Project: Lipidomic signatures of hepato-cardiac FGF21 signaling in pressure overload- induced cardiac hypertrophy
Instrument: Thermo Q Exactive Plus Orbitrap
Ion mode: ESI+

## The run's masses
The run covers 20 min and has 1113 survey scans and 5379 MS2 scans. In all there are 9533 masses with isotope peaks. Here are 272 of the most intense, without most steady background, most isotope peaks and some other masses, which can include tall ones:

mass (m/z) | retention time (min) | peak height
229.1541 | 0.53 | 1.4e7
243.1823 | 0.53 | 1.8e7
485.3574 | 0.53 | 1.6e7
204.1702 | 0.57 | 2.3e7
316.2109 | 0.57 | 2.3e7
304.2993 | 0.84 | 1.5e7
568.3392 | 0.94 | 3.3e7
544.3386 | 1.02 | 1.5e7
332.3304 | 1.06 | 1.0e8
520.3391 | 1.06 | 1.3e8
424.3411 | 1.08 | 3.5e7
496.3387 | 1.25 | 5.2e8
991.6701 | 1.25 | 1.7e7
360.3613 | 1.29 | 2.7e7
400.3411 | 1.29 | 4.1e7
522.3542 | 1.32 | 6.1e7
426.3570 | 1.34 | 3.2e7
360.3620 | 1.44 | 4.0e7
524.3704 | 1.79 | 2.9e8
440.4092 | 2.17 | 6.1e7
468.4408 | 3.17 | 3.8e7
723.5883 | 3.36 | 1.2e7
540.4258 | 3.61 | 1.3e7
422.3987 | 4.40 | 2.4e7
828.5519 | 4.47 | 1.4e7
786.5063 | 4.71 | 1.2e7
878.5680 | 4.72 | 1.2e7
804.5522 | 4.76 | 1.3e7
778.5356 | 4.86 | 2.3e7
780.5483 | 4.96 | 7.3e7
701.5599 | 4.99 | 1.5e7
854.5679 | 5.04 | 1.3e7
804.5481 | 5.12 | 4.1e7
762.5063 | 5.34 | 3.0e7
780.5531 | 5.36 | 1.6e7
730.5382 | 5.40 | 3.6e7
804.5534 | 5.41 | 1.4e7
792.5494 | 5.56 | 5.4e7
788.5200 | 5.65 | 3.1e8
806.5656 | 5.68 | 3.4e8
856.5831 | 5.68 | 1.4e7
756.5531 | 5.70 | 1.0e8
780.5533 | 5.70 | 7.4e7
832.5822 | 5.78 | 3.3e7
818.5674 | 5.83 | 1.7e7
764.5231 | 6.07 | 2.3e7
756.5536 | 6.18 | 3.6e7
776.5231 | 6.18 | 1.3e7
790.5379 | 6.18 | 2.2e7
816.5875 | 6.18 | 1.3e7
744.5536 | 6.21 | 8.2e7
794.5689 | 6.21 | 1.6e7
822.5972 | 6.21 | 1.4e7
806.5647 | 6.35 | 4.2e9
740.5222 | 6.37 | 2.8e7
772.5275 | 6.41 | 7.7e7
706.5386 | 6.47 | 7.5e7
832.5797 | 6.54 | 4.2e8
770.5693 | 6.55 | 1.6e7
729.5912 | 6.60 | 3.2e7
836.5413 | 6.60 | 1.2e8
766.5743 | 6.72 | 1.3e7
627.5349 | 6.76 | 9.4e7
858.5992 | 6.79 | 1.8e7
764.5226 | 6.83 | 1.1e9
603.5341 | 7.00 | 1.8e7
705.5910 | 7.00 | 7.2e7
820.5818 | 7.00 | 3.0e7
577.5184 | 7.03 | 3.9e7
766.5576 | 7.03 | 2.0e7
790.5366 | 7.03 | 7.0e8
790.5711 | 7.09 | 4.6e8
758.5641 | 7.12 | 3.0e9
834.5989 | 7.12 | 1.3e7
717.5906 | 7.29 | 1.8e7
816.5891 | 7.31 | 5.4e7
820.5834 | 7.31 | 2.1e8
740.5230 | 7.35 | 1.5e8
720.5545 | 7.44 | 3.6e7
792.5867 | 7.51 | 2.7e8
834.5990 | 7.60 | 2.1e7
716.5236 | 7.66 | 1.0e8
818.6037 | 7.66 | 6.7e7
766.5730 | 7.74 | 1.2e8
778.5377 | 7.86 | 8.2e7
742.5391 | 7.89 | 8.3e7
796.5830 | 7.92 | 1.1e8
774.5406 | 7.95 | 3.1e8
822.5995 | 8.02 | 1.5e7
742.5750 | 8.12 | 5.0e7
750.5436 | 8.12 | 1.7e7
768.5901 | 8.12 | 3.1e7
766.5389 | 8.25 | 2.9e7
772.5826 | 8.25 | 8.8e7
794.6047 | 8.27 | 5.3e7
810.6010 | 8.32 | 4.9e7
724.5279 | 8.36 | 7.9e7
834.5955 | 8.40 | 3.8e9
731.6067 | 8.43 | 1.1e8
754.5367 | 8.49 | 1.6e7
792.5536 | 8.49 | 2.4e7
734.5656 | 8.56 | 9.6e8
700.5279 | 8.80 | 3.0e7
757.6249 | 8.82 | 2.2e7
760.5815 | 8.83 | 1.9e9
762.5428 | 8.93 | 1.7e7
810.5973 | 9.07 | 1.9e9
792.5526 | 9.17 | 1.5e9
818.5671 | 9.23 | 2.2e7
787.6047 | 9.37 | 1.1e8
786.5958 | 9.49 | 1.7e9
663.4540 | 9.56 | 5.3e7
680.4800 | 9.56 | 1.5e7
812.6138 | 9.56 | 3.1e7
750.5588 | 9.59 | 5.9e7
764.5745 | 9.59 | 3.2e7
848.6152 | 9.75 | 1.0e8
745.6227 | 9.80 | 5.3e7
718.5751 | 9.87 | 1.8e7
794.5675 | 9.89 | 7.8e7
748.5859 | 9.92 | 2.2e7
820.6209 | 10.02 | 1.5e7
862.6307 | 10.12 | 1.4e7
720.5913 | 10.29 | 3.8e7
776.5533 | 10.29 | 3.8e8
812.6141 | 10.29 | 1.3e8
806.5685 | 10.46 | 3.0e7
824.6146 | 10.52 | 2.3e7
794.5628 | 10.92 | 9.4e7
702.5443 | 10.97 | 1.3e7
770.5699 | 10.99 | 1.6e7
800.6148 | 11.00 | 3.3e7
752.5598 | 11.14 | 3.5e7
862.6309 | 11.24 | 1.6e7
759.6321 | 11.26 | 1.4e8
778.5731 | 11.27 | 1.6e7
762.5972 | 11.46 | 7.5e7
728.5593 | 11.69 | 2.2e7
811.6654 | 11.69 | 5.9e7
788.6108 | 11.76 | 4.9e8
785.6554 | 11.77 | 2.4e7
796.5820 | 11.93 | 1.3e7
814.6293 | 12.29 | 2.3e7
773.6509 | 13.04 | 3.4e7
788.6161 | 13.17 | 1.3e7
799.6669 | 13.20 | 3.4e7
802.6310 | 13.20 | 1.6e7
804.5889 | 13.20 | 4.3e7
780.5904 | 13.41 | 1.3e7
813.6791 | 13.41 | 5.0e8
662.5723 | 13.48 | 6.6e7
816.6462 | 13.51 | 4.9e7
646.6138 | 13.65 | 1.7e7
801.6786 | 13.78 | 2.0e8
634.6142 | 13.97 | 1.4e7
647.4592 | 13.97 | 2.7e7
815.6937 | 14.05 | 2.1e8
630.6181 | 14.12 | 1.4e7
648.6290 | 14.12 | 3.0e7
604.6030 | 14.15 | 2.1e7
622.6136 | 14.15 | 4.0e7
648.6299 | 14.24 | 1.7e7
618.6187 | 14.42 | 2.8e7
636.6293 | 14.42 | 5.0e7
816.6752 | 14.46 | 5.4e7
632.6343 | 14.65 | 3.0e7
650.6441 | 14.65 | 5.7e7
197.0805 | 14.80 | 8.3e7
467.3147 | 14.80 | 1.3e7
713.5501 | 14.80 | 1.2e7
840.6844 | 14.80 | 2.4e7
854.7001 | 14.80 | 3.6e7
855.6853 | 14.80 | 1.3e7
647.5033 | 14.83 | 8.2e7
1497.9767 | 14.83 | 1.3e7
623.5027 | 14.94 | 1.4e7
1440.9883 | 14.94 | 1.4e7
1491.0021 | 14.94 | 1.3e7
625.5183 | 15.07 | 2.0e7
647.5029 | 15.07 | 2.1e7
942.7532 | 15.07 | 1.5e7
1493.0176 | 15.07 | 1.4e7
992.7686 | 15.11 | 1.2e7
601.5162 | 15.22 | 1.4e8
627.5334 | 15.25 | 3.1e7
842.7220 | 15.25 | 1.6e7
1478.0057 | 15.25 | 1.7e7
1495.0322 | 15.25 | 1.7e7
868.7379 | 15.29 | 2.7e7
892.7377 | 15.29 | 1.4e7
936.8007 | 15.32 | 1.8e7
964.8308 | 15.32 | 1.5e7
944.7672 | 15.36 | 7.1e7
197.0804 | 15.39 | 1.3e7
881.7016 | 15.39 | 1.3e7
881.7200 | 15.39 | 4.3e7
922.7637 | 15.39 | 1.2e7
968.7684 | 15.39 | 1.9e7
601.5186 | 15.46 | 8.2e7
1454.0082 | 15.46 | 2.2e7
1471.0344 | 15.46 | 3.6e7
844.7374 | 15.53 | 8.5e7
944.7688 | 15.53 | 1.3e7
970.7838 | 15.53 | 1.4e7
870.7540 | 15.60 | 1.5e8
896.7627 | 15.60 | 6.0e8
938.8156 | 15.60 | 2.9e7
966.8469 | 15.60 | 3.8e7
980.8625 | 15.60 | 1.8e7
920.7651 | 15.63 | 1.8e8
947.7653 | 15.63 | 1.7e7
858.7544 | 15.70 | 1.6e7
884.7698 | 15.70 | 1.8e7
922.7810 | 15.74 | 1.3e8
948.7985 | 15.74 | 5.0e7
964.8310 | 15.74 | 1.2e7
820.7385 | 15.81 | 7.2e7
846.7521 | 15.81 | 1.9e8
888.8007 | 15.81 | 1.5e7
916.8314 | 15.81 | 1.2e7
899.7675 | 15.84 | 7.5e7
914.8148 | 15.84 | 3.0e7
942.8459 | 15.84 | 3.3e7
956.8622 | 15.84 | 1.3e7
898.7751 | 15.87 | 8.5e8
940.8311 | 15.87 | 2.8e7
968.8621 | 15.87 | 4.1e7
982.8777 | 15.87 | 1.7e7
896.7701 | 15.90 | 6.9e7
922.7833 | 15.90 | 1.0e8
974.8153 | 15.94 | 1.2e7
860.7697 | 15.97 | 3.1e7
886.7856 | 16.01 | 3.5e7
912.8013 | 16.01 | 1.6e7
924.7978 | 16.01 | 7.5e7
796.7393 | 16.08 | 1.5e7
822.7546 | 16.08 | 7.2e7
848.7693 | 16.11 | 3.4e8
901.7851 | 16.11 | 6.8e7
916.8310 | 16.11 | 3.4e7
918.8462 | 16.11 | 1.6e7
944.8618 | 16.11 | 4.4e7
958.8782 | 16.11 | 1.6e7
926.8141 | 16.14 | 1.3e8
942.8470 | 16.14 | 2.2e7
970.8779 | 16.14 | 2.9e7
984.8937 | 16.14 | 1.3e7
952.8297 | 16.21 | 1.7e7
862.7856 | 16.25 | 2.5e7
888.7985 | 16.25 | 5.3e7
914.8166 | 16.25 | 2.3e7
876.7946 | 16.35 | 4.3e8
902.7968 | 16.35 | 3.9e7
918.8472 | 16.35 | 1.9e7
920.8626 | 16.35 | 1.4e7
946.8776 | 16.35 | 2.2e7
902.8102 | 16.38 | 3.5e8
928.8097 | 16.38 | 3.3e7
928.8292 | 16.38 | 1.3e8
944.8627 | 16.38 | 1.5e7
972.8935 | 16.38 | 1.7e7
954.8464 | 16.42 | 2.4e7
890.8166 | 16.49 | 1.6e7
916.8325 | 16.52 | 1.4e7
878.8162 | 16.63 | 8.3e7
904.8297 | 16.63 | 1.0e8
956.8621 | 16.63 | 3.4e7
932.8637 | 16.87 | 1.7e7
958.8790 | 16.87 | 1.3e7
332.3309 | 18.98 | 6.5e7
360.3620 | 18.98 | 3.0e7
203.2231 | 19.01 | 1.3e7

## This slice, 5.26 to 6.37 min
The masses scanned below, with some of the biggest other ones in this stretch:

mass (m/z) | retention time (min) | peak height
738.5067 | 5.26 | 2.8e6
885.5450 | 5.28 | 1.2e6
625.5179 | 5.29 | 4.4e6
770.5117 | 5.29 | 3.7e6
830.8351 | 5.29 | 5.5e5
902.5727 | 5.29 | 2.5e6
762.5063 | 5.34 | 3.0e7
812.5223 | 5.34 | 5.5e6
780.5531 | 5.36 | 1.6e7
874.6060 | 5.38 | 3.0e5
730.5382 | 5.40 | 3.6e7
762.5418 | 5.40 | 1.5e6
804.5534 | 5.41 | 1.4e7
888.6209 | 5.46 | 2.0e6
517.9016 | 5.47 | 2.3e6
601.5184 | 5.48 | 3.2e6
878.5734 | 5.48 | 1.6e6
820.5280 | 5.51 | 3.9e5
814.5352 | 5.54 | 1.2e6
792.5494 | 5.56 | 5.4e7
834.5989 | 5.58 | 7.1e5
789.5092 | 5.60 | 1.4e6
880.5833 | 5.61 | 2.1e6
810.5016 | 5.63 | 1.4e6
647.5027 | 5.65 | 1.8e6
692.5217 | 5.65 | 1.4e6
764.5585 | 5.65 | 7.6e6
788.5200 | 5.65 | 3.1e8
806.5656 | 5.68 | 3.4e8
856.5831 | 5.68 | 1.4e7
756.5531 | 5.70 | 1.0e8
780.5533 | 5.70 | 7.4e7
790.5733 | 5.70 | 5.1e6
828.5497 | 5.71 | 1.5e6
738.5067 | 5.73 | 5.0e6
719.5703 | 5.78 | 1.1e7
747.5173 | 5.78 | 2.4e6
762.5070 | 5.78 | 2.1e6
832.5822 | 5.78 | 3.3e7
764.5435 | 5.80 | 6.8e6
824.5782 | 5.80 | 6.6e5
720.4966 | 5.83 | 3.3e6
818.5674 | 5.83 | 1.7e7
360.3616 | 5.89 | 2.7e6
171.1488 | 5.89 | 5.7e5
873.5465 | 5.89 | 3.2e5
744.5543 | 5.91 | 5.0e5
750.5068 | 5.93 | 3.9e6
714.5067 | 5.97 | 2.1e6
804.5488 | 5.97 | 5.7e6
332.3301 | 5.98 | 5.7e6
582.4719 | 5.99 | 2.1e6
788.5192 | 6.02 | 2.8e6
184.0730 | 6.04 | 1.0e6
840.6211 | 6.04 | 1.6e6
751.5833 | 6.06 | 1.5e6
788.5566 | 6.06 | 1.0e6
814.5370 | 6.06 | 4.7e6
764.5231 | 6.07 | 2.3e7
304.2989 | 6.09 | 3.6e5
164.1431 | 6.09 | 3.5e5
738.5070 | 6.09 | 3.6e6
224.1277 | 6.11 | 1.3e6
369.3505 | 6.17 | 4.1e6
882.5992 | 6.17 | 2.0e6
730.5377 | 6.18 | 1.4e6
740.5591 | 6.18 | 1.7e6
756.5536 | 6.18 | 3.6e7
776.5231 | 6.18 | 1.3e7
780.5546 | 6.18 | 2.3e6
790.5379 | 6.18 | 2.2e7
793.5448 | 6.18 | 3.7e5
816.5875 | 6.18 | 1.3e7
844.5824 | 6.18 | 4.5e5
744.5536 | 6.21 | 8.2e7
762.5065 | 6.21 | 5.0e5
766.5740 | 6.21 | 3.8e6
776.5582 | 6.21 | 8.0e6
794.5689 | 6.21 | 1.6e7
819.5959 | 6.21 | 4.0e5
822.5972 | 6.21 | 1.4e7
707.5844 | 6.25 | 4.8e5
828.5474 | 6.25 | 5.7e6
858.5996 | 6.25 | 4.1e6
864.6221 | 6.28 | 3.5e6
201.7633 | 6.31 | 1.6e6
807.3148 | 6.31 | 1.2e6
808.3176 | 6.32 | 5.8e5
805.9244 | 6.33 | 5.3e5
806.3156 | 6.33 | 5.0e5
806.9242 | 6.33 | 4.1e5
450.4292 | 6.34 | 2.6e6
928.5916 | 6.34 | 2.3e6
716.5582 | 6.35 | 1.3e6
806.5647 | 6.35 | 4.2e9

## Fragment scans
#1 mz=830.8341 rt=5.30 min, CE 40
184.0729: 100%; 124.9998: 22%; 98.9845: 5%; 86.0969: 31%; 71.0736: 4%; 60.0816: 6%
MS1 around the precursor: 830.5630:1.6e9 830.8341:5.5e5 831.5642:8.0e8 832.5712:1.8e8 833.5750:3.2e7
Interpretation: By mass alone: 86.0969 C5H12N+, 60.0816 C3H10N+. No confident formula. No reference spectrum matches. The spectrum may be mixed.

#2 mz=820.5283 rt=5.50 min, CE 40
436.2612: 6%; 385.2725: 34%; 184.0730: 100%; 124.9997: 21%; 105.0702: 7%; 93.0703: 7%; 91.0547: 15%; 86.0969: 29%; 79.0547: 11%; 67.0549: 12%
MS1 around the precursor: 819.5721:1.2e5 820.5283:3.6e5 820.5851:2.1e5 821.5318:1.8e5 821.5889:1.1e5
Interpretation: Ion formula probably C42H79NO12P+. Confidence 0.50.
Assigned peaks:
- m/z 436.2612 C24H39NO4P+
- m/z 385.2725 C18H42O6P+
- m/z 124.9997 C2H6O4P+
- m/z 105.0702 C8H9+
- m/z 93.0703 C7H9+
- m/z 91.0547 C7H7+
- m/z 86.0969 C5H12N+
- m/z 79.0547 C6H7+
- m/z 67.0549 C5H7+

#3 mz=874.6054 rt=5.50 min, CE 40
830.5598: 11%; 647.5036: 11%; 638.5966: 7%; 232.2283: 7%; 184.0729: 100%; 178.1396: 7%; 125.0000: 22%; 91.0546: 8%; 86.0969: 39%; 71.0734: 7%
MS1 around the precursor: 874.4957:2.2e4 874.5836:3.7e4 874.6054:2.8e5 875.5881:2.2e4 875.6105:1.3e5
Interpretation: By mass alone: 91.0546 C7H7+, 86.0969 C5H12N+. No confident formula. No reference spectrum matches.

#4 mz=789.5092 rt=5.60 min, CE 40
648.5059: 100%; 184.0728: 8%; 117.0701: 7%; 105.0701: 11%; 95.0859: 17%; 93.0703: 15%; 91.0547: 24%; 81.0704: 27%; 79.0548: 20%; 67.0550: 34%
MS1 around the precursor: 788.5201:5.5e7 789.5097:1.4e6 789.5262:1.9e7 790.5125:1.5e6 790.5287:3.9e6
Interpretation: By mass alone: 117.0701 C9H9+, 105.0701 C8H9+, 95.0859 C7H11+, 93.0703 C7H9+, 91.0547 C7H7+, 81.0704 C6H9+, 79.0548 C6H7+, 67.0550 C5H7+. Possible markers: 91.0547 (benzyl or tropylium). No confident formula. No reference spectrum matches. The spectrum may be mixed.

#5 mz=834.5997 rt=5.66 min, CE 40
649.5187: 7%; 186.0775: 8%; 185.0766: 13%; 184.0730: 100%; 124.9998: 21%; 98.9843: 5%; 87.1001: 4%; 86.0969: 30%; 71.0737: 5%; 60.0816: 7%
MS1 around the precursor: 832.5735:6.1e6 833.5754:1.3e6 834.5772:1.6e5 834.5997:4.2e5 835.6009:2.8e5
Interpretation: PC 40:6, C48H84NO8P, [M+H]+; phosphatidylcholine by its class-specific fragments. Only the total of carbons and double bonds is known.
Assigned peaks:
- m/z 124.9998 C2H6O4P+
- m/z 98.9843 H4O4P+
- m/z 86.0969 C5H12N+
- m/z 60.0816 C3H10N+

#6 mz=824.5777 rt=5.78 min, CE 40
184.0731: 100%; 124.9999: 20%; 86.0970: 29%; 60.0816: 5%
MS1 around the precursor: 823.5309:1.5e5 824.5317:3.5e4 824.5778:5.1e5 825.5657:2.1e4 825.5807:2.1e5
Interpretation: [M+H]+ of PC 38:5;O, C46H82NO9P. Confidence 0.94.
Assigned peaks:
- m/z 124.9999 C2H6O4P+
- m/z 86.0970 C5H12N+
- m/z 60.0816 C3H10N+

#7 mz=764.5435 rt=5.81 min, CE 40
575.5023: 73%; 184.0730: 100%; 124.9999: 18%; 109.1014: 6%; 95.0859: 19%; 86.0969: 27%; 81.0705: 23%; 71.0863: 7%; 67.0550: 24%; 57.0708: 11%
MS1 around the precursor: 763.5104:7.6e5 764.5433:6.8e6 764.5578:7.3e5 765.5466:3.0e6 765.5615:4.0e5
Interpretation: Ion formula probably C40H79NO10P+. Confidence 0.80.
Assigned peaks:
- m/z 575.5023 C37H67O4+
- m/z 124.9999 C2H6O4P+
- m/z 109.1014 C8H13+
- m/z 95.0859 C7H11+
- m/z 81.0705 C6H9+
- m/z 71.0863 C5H11+
- m/z 67.0550 C5H7+
- m/z 57.0708 C4H9+

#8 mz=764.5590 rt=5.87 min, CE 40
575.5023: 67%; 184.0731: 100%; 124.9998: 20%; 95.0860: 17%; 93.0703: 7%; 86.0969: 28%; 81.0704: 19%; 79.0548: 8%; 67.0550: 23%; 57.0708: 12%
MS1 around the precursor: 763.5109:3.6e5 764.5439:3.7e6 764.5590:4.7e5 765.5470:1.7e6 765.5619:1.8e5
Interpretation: Likely formula C44H78NO7P ([M+H]+, ion C44H79NO7P+). Confidence 0.91. Likely class: Glycerophospholipids.
Assigned peaks:
- m/z 575.5023 C37H67O4+
- m/z 124.9998 C2H6O4P+
- m/z 95.0860 C7H11+
- m/z 93.0703 C7H9+
- m/z 86.0969 C5H12N+
- m/z 81.0704 C6H9+
- m/z 79.0548 C6H7+
- m/z 67.0550 C5H7+
- m/z 57.0708 C4H9+

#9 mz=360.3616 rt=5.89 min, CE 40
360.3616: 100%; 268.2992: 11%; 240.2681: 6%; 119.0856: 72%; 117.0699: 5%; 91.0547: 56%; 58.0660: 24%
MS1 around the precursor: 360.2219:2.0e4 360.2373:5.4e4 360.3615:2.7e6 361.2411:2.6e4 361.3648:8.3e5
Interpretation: Likely formula C25H46N ([M]+, ion C25H46N+). Confidence 0.97.
Assigned peaks:
- m/z 360.3616 precursor
- m/z 268.2992 C18H38N+ loss of C7H8
- m/z 240.2681 C16H34N+
- m/z 119.0856 C9H11+
- m/z 117.0699 C9H9+
- m/z 91.0547 C7H7+
- m/z 58.0660 C3H8N+
Possible structures for C25H46N [M]+ (probability):
- 0.49 (4-ethylphenyl)methyl-dimethyl-tetradecylazanium, CCCCCCCCCCCCCC[N+](C)(C)Cc1ccc(CC)cc1
- 0.13 Cetalkonium, CCCCCCCCCCCCCCCC[N+](C)(C)Cc1ccccc1
- 0.38 other

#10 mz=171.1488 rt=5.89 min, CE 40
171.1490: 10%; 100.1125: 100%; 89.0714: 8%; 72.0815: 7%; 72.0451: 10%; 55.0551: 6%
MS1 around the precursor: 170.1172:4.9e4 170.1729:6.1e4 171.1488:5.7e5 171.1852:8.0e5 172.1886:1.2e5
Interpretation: Likely formula C9H18N2O ([M+H]+, ion C9H19N2O+). Confidence 0.93.
Assigned peaks:
- m/z 171.1490 precursor
- m/z 100.1125 C6H14N+ loss of C3H5NO
- m/z 89.0714 C3H9N2O+ loss of C6H10
- m/z 72.0815 C4H10N+ loss of C5H9NO
- m/z 72.0451 C3H6NO+ loss of C6H13N
- m/z 55.0551 C4H7+
Possible structures for C9H18N2O [M+H]+ (probability):
- 0.04 3-amino-N-cyclohexylpropanamide, NCCC(=O)NC1CCCCC1
- 0.04 1-Cyclohexyl-3-ethylurea, CCNC(=O)NC1CCCCC1
- 0.03 2-amino-N-cyclohexylpropanamide, CC(N)C(=O)NC1CCCCC1
- 0.89 other

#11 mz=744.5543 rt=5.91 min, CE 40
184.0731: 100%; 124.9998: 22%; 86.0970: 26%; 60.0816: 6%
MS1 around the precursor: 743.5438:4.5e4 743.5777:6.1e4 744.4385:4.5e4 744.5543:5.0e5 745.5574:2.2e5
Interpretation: The ion is C41H79NO8P+. Confidence 0.99.
Assigned peaks:
- m/z 124.9998 C2H6O4P+
- m/z 86.0970 C5H12N+
- m/z 60.0816 C3H10N+

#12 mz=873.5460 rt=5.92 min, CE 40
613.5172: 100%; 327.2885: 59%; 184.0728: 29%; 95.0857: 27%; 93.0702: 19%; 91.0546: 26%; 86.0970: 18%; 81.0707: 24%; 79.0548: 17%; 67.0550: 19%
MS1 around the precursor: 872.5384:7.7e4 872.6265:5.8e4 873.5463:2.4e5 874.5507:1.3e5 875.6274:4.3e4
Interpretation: By mass alone: 95.0857 C7H11+, 93.0702 C7H9+, 91.0546 C7H7+, 86.0970 C5H12N+, 81.0707 C6H9+, 79.0548 C6H7+, 67.0550 C5H7+. Possible markers: 91.0546 (benzyl or tropylium). No confident formula. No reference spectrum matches.

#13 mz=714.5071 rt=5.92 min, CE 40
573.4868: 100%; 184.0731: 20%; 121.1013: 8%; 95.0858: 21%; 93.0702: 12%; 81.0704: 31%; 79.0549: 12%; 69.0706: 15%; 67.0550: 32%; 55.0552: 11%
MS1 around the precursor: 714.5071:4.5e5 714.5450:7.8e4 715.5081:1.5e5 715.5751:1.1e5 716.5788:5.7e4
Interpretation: The ion is C39H73NO8P+. Confidence 1.00.
Assigned peaks:
- m/z 573.4868 C37H65O4+
- m/z 121.1013 C9H13+
- m/z 95.0858 C7H11+
- m/z 93.0702 C7H9+
- m/z 81.0704 C6H9+
- m/z 79.0549 C6H7+
- m/z 69.0706 C5H9+
- m/z 67.0550 C5H7+
- m/z 55.0552 C4H7+

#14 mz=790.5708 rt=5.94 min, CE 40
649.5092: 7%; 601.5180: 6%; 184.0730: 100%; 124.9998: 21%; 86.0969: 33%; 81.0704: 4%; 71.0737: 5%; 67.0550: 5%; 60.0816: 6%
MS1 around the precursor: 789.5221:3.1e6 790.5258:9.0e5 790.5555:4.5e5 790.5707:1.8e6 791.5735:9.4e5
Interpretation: Level 3: PC O-38:7 | C46H80NO7P | [M+H]+.
Assigned peaks:
- m/z 601.5180 C39H69O4+
- m/z 124.9998 C2H6O4P+
- m/z 86.0969 C5H12N+
- m/z 81.0704 C6H9+
- m/z 67.0550 C5H7+
- m/z 60.0816 C3H10N+

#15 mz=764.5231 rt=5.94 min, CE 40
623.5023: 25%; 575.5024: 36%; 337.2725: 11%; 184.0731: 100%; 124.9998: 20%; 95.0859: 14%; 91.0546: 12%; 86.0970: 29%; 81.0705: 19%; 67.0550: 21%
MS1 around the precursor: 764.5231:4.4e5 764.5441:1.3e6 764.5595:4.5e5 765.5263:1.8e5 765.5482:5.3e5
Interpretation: The ion is C43H75NO8P+. Confidence 1.00.
Assigned peaks:
- m/z 575.5024 C37H67O4+
- m/z 124.9998 C2H6O4P+
- m/z 95.0859 C7H11+
- m/z 91.0546 C7H7+
- m/z 86.0970 C5H12N+
- m/z 81.0705 C6H9+
- m/z 67.0550 C5H7+

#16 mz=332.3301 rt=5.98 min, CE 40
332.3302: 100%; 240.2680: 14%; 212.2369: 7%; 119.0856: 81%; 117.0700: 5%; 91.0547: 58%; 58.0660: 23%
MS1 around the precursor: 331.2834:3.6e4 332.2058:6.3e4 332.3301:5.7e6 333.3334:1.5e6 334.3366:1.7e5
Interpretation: Ion formula probably C23H42N+. Confidence 0.79.
Assigned peaks:
- m/z 332.3302 precursor
- m/z 240.2680 C16H34N+ loss of C7H8
- m/z 212.2369 C14H30N+
- m/z 119.0856 C9H11+
- m/z 117.0700 C9H9+
- m/z 91.0547 C7H7+
- m/z 58.0660 C3H8N+
Possible structures for C23H42N [M]+ (probability):
- 0.27 dodecyl-[(4-ethylphenyl)methyl]-dimethylazanium, CCCCCCCCCCCC[N+](C)(C)Cc1ccc(CC)cc1
- 0.08 Benzyl-dimethyl-tetradecylammonium, CCCCCCCCCCCCCC[N+](C)(C)Cc1ccccc1
- 0.06 dodecyl-dimethyl-(1-phenylpropan-2-yl)azanium, CCCCCCCCCCCC[N+](C)(C)C(C)Cc1ccccc1
- 0.59 other

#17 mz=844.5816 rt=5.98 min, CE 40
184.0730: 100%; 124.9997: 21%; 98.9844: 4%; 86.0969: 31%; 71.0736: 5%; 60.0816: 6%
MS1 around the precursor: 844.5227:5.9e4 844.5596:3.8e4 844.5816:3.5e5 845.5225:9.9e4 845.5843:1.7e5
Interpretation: Ion formula probably C49H83NO8P+. Confidence 0.83. Likely class: Glycerophospholipids.
Assigned peaks:
- m/z 124.9997 C2H6O4P+
- m/z 98.9844 H4O4P+
- m/z 86.0969 C5H12N+
- m/z 60.0816 C3H10N+

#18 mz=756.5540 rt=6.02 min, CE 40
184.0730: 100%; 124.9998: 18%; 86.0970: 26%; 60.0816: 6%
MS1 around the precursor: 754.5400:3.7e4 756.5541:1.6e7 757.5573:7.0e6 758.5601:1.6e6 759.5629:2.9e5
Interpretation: Level 3: PC 34:3 | C42H78NO8P | [M+H]+.
Assigned peaks:
- m/z 124.9998 C2H6O4P+
- m/z 86.0970 C5H12N+
- m/z 60.0816 C3H10N+

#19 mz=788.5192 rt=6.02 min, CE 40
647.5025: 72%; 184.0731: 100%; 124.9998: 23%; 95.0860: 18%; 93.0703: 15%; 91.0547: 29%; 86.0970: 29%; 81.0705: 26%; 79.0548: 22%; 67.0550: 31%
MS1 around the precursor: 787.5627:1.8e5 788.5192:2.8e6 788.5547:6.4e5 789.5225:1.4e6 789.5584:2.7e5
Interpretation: The ion is C45H75NO8P+. Confidence 1.00.
Assigned peaks:
- m/z 124.9998 C2H6O4P+
- m/z 95.0860 C7H11+
- m/z 93.0703 C7H9+
- m/z 91.0547 C7H7+
- m/z 86.0970 C5H12N+
- m/z 81.0705 C6H9+
- m/z 79.0548 C6H7+
- m/z 67.0550 C5H7+

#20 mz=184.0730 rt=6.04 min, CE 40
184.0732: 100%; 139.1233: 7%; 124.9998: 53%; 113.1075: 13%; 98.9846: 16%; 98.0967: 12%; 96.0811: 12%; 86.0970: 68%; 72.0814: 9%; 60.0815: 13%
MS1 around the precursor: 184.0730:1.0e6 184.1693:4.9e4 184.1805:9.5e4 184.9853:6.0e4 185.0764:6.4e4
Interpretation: The ion is C5H15NO4P+. May be an in-source fragment. Confidence 1.00.
Assigned peaks:
- m/z 124.9998 C2H6O4P+ loss of C3H9N
- m/z 98.9846 H4O4P+ loss of C5H11N
- m/z 86.0970 C5H12N+ loss of H3PO4
- m/z 72.0814 C4H10N+
- m/z 60.0815 C3H10N+

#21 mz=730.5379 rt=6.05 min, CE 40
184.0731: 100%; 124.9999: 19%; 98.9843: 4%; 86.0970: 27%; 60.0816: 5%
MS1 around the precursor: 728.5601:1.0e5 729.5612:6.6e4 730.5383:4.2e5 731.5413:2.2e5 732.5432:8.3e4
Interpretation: Level 3: PC 32:2 | C40H76NO8P | [M+H]+.
Assigned peaks:
- m/z 124.9999 C2H6O4P+
- m/z 98.9843 H4O4P+
- m/z 86.0970 C5H12N+
- m/z 60.0816 C3H10N+

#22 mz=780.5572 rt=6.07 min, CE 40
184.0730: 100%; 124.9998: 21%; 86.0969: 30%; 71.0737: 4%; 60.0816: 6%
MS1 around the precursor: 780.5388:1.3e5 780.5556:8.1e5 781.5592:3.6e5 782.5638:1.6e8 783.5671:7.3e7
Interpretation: PC 36:5, C44H78NO8P, [M+H]+; phosphatidylcholine by its class-specific fragments.
Assigned peaks:
- m/z 124.9998 C2H6O4P+
- m/z 86.0969 C5H12N+
- m/z 60.0816 C3H10N+

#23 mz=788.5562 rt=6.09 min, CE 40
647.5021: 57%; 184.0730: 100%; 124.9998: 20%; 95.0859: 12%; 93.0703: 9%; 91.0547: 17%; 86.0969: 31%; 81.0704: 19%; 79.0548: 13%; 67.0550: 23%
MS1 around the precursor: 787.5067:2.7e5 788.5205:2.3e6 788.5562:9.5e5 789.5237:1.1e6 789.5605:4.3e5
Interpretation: The ion is C44H80NNaO7P+. Confidence 0.96. Likely class: Glycerophospholipids. Another ion of the same compound would help confirm this.
Assigned peaks:
- m/z 95.0859 C7H11+
- m/z 93.0703 C7H9+
- m/z 91.0547 C7H7+
- m/z 86.0969 C5H12N+
- m/z 81.0704 C6H9+
- m/z 79.0548 C6H7+
- m/z 67.0550 C5H7+

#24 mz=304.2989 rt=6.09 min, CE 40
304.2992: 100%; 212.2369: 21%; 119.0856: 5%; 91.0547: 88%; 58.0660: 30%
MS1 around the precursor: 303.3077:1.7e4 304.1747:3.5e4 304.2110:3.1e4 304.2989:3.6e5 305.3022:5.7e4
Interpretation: Benzododecinium, CCCCCCCCCCCC[N+](C)(C)Cc1ccccc1 or a close isomer (C21H38N, [M]+). Confidence 0.97.
Assigned peaks:
- m/z 304.2992 precursor
- m/z 212.2369 C14H30N+ loss of C7H8
- m/z 119.0856 C9H11+
- m/z 91.0547 C7H7+
- m/z 58.0660 C3H8N+

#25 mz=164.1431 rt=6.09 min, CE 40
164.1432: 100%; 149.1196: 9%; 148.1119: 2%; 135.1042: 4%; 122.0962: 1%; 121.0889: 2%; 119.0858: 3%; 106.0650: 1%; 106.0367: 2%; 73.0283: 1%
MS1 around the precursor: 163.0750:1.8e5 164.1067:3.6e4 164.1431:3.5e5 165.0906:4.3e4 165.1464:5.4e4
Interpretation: Likely formula C11H17N ([M+H]+, ion C11H18N+). Confidence 0.91.
Assigned peaks:
- m/z 164.1432 precursor
- m/z 149.1196 C10H15N+•
- m/z 148.1119 C10H14N+ loss of CH4
- m/z 135.1042 C9H13N+•
- m/z 122.0962 C8H12N+ loss of C3H6
- m/z 121.0889 C8H11N+•
- m/z 119.0858 C9H11+ loss of C2H7N
- m/z 106.0650 C7H8N+ loss of C4H10

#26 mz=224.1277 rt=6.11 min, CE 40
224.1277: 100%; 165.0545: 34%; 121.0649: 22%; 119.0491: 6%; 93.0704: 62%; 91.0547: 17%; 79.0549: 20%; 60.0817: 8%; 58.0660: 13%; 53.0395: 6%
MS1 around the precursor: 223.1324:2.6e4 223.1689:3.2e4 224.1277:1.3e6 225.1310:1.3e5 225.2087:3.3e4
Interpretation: The ion is C12H18NO3+. Confidence 1.00.
Assigned peaks:
- m/z 224.1277 precursor
- m/z 165.0545 C9H9O3+ loss of C3H9N
- m/z 121.0649 C8H9O+
- m/z 119.0491 C8H7O+
- m/z 93.0704 C7H9+
- m/z 91.0547 C7H7+
- m/z 79.0549 C6H7+
- m/z 60.0817 C3H10N+
- m/z 58.0660 C3H8N+
- m/z 53.0395 C4H5+
Possible structures for C12H18NO3 [M]+ (probability):
- 0.10 tyrosine betaine, C[N+](C)(C)C(Cc1ccc(O)cc1)C(=O)O
- 0.05 C[N+](C)(C)CC(OC(=O)O)c1ccccc1 (in silico)
- 0.85 other

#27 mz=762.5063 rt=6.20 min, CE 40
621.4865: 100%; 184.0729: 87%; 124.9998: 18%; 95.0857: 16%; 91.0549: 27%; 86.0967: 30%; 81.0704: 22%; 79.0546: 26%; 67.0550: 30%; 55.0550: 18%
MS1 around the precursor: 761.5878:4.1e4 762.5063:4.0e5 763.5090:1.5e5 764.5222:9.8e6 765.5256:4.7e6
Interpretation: The ion is C41H74NNaO8P+. Confidence 0.94. Likely class: Glycerophospholipids. Another ion of the same compound would help confirm this.
Assigned peaks:
- m/z 621.4865 C39H66NaO4+
- m/z 95.0857 C7H11+
- m/z 91.0549 C7H7+
- m/z 86.0967 C5H12N+
- m/z 81.0704 C6H9+
- m/z 79.0546 C6H7+
- m/z 67.0550 C5H7+
- m/z 55.0550 C4H7+

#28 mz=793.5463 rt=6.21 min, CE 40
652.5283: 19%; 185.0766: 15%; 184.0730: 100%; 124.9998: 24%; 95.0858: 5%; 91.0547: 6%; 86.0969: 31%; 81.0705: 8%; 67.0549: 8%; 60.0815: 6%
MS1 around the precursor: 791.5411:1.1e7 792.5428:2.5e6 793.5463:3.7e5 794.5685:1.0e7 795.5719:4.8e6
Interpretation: The ion is C44H78N2O8P+. Another ion of the same compound would help confirm this. Confidence 0.94.
Assigned peaks:
- m/z 124.9998 C2H6O4P+
- m/z 95.0858 C7H11+
- m/z 91.0547 C7H7+
- m/z 86.0969 C5H12N+
- m/z 81.0705 C6H9+
- m/z 67.0549 C5H7+
- m/z 60.0815 C3H10N+

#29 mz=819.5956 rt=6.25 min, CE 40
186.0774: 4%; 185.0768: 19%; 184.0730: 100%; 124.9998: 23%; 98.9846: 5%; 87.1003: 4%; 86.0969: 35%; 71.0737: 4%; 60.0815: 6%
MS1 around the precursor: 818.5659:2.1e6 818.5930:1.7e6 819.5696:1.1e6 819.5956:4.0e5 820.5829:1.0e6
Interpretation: By mass alone: 86.0969 C5H12N+, 60.0815 C3H10N+. No confident formula. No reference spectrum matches. The spectrum may be mixed.

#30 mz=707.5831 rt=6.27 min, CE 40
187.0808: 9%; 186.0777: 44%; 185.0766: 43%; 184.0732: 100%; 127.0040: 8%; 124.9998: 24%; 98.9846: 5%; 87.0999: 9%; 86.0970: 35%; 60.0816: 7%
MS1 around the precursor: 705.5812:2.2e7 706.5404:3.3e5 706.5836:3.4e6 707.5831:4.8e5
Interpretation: By mass alone: 127.0040 C5H3O4+, 86.0970 C5H12N+, 60.0816 C3H10N+. No confident formula. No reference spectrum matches.

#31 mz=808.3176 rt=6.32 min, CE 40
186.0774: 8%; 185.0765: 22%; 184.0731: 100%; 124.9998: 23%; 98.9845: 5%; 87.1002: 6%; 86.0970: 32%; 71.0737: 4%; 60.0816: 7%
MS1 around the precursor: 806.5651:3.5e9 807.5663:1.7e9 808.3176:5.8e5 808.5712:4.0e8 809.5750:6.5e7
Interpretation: By mass alone: 86.0970 C5H12N+, 60.0816 C3H10N+. No confident formula. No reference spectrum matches. The spectrum may be mixed.

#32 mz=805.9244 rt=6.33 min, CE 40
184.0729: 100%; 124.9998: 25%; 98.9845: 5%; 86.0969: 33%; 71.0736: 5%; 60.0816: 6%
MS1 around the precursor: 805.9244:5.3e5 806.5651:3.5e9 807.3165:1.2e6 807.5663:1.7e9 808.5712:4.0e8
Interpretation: By mass alone: 86.0969 C5H12N+, 60.0816 C3H10N+. No confident formula. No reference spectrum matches. The spectrum may be mixed.

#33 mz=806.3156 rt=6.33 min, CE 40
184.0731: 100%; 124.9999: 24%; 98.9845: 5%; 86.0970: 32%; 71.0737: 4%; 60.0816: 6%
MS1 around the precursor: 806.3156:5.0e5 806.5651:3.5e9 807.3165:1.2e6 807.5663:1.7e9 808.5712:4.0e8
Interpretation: By mass alone: 86.0970 C5H12N+, 60.0816 C3H10N+. No confident formula. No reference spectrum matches. The spectrum may be mixed.

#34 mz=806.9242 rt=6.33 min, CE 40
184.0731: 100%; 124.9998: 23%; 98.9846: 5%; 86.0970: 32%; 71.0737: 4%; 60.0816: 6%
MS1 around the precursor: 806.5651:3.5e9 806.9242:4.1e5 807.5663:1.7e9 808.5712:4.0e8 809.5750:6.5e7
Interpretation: By mass alone: 86.0970 C5H12N+, 60.0816 C3H10N+. No confident formula. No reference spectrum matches. The spectrum may be mixed.

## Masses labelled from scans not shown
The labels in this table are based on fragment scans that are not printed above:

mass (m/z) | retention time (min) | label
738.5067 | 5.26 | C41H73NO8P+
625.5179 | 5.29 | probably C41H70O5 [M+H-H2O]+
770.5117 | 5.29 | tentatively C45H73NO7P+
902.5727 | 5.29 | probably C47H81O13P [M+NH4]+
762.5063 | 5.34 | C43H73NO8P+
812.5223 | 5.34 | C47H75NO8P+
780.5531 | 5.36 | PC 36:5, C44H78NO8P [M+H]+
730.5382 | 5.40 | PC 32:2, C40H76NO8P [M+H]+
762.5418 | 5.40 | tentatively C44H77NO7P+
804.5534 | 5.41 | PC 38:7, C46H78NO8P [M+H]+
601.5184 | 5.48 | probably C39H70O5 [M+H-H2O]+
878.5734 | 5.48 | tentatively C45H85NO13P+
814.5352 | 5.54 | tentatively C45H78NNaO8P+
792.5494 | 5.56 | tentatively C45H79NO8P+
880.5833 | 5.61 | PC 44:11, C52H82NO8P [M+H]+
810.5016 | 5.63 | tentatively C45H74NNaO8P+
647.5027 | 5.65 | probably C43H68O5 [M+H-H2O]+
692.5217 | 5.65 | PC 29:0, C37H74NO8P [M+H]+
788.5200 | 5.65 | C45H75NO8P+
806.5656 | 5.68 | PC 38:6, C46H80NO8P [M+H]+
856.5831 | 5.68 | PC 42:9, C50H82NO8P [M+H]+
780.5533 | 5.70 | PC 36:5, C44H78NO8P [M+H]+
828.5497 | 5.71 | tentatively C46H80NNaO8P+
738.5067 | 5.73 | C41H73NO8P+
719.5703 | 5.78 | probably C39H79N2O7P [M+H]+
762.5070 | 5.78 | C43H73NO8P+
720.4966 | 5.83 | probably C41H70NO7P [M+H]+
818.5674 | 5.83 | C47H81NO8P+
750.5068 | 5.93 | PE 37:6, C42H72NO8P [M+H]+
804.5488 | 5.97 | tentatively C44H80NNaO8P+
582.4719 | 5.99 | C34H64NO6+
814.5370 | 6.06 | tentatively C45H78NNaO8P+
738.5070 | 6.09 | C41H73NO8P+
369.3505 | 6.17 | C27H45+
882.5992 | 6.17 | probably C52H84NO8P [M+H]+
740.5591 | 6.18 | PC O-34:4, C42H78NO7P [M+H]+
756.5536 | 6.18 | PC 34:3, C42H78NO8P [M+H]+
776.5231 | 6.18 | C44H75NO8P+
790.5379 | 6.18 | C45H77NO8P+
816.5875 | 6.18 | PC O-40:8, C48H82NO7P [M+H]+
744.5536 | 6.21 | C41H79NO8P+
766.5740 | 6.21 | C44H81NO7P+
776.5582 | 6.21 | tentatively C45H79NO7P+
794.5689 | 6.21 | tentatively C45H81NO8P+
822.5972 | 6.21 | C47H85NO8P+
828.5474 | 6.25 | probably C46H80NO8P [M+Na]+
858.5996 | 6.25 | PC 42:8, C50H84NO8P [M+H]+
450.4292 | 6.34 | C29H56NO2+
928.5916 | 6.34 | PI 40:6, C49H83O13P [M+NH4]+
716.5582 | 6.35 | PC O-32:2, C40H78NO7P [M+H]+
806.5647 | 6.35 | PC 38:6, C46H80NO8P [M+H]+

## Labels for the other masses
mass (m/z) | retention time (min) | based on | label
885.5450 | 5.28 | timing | probably [M+H]+ of the molecule that gives 902.5727 (C47H81O13P)
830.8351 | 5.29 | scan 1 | unassigned
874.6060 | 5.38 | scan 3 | unassigned
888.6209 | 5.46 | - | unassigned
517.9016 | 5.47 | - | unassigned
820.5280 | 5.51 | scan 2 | tentatively C42H79NO12P+
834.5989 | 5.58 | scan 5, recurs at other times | PC 40:6, C48H84NO8P [M+H]+ (perhaps background, or a peak's tail)
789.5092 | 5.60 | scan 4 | unassigned
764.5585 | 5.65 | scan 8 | probably C44H78NO7P [M+H]+
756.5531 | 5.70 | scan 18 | PC 34:3, C42H78NO8P [M+H]+
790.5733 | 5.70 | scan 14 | PC O-38:7, C46H80NO7P [M+H]+
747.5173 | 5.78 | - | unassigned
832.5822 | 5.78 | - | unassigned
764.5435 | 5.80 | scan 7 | tentatively C40H79NO10P+
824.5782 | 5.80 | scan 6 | PC 38:5;O, C46H82NO9P [M+H]+
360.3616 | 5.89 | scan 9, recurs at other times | probably C25H46N [M]+ (perhaps background, or a peak's tail)
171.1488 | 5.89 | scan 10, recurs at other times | probably C9H18N2O [M+H]+ (perhaps background, or a peak's tail)
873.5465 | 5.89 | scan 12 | unassigned
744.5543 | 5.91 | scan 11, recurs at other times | C41H79NO8P+ (perhaps background, or a peak's tail)
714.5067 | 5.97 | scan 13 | C39H73NO8P+
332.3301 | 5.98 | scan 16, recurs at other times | tentatively C23H42N+ (perhaps background, or a peak's tail)
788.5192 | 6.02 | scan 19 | C45H75NO8P+
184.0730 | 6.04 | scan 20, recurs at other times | C5H15NO4P+ (perhaps background, or a peak's tail)
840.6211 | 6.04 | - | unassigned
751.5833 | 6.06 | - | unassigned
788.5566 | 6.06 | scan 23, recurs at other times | probably C44H80NNaO7P+ (perhaps background, or a peak's tail)
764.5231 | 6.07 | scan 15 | C43H75NO8P+
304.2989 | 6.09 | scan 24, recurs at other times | Benzododecinium or an isomer, C21H38N [M]+, usually a lab contaminant (perhaps background, or a peak's tail)
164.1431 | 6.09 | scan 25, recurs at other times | probably C11H17N [M+H]+ (perhaps background, or a peak's tail)
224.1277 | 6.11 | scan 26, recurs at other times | C12H18NO3+ (perhaps background, or a peak's tail)
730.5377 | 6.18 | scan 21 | PC 32:2, C40H76NO8P [M+H]+
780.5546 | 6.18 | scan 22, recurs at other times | PC 36:5, C44H78NO8P [M+H]+ (perhaps background, or a peak's tail)
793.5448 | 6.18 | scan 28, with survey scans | probably an isotope peak of 790.5379, and not the ion that its scan alone suggests
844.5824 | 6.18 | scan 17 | tentatively C49H83NO8P+
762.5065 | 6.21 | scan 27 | probably C41H74NNaO8P+
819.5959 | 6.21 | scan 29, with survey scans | probably an isotope peak of 816.5875
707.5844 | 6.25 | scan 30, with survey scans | probably an isotope peak of 703.5754
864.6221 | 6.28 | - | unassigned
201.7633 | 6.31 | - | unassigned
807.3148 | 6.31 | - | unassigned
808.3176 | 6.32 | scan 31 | unassigned
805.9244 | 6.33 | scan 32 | unassigned
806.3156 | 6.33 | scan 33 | unassigned
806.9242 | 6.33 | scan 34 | unassigned

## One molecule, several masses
- At 5.29 min, 2 masses probably come from one molecule, C47H81O13P: 902.5727 [M+NH4]+ and 885.5450 [M+H]+.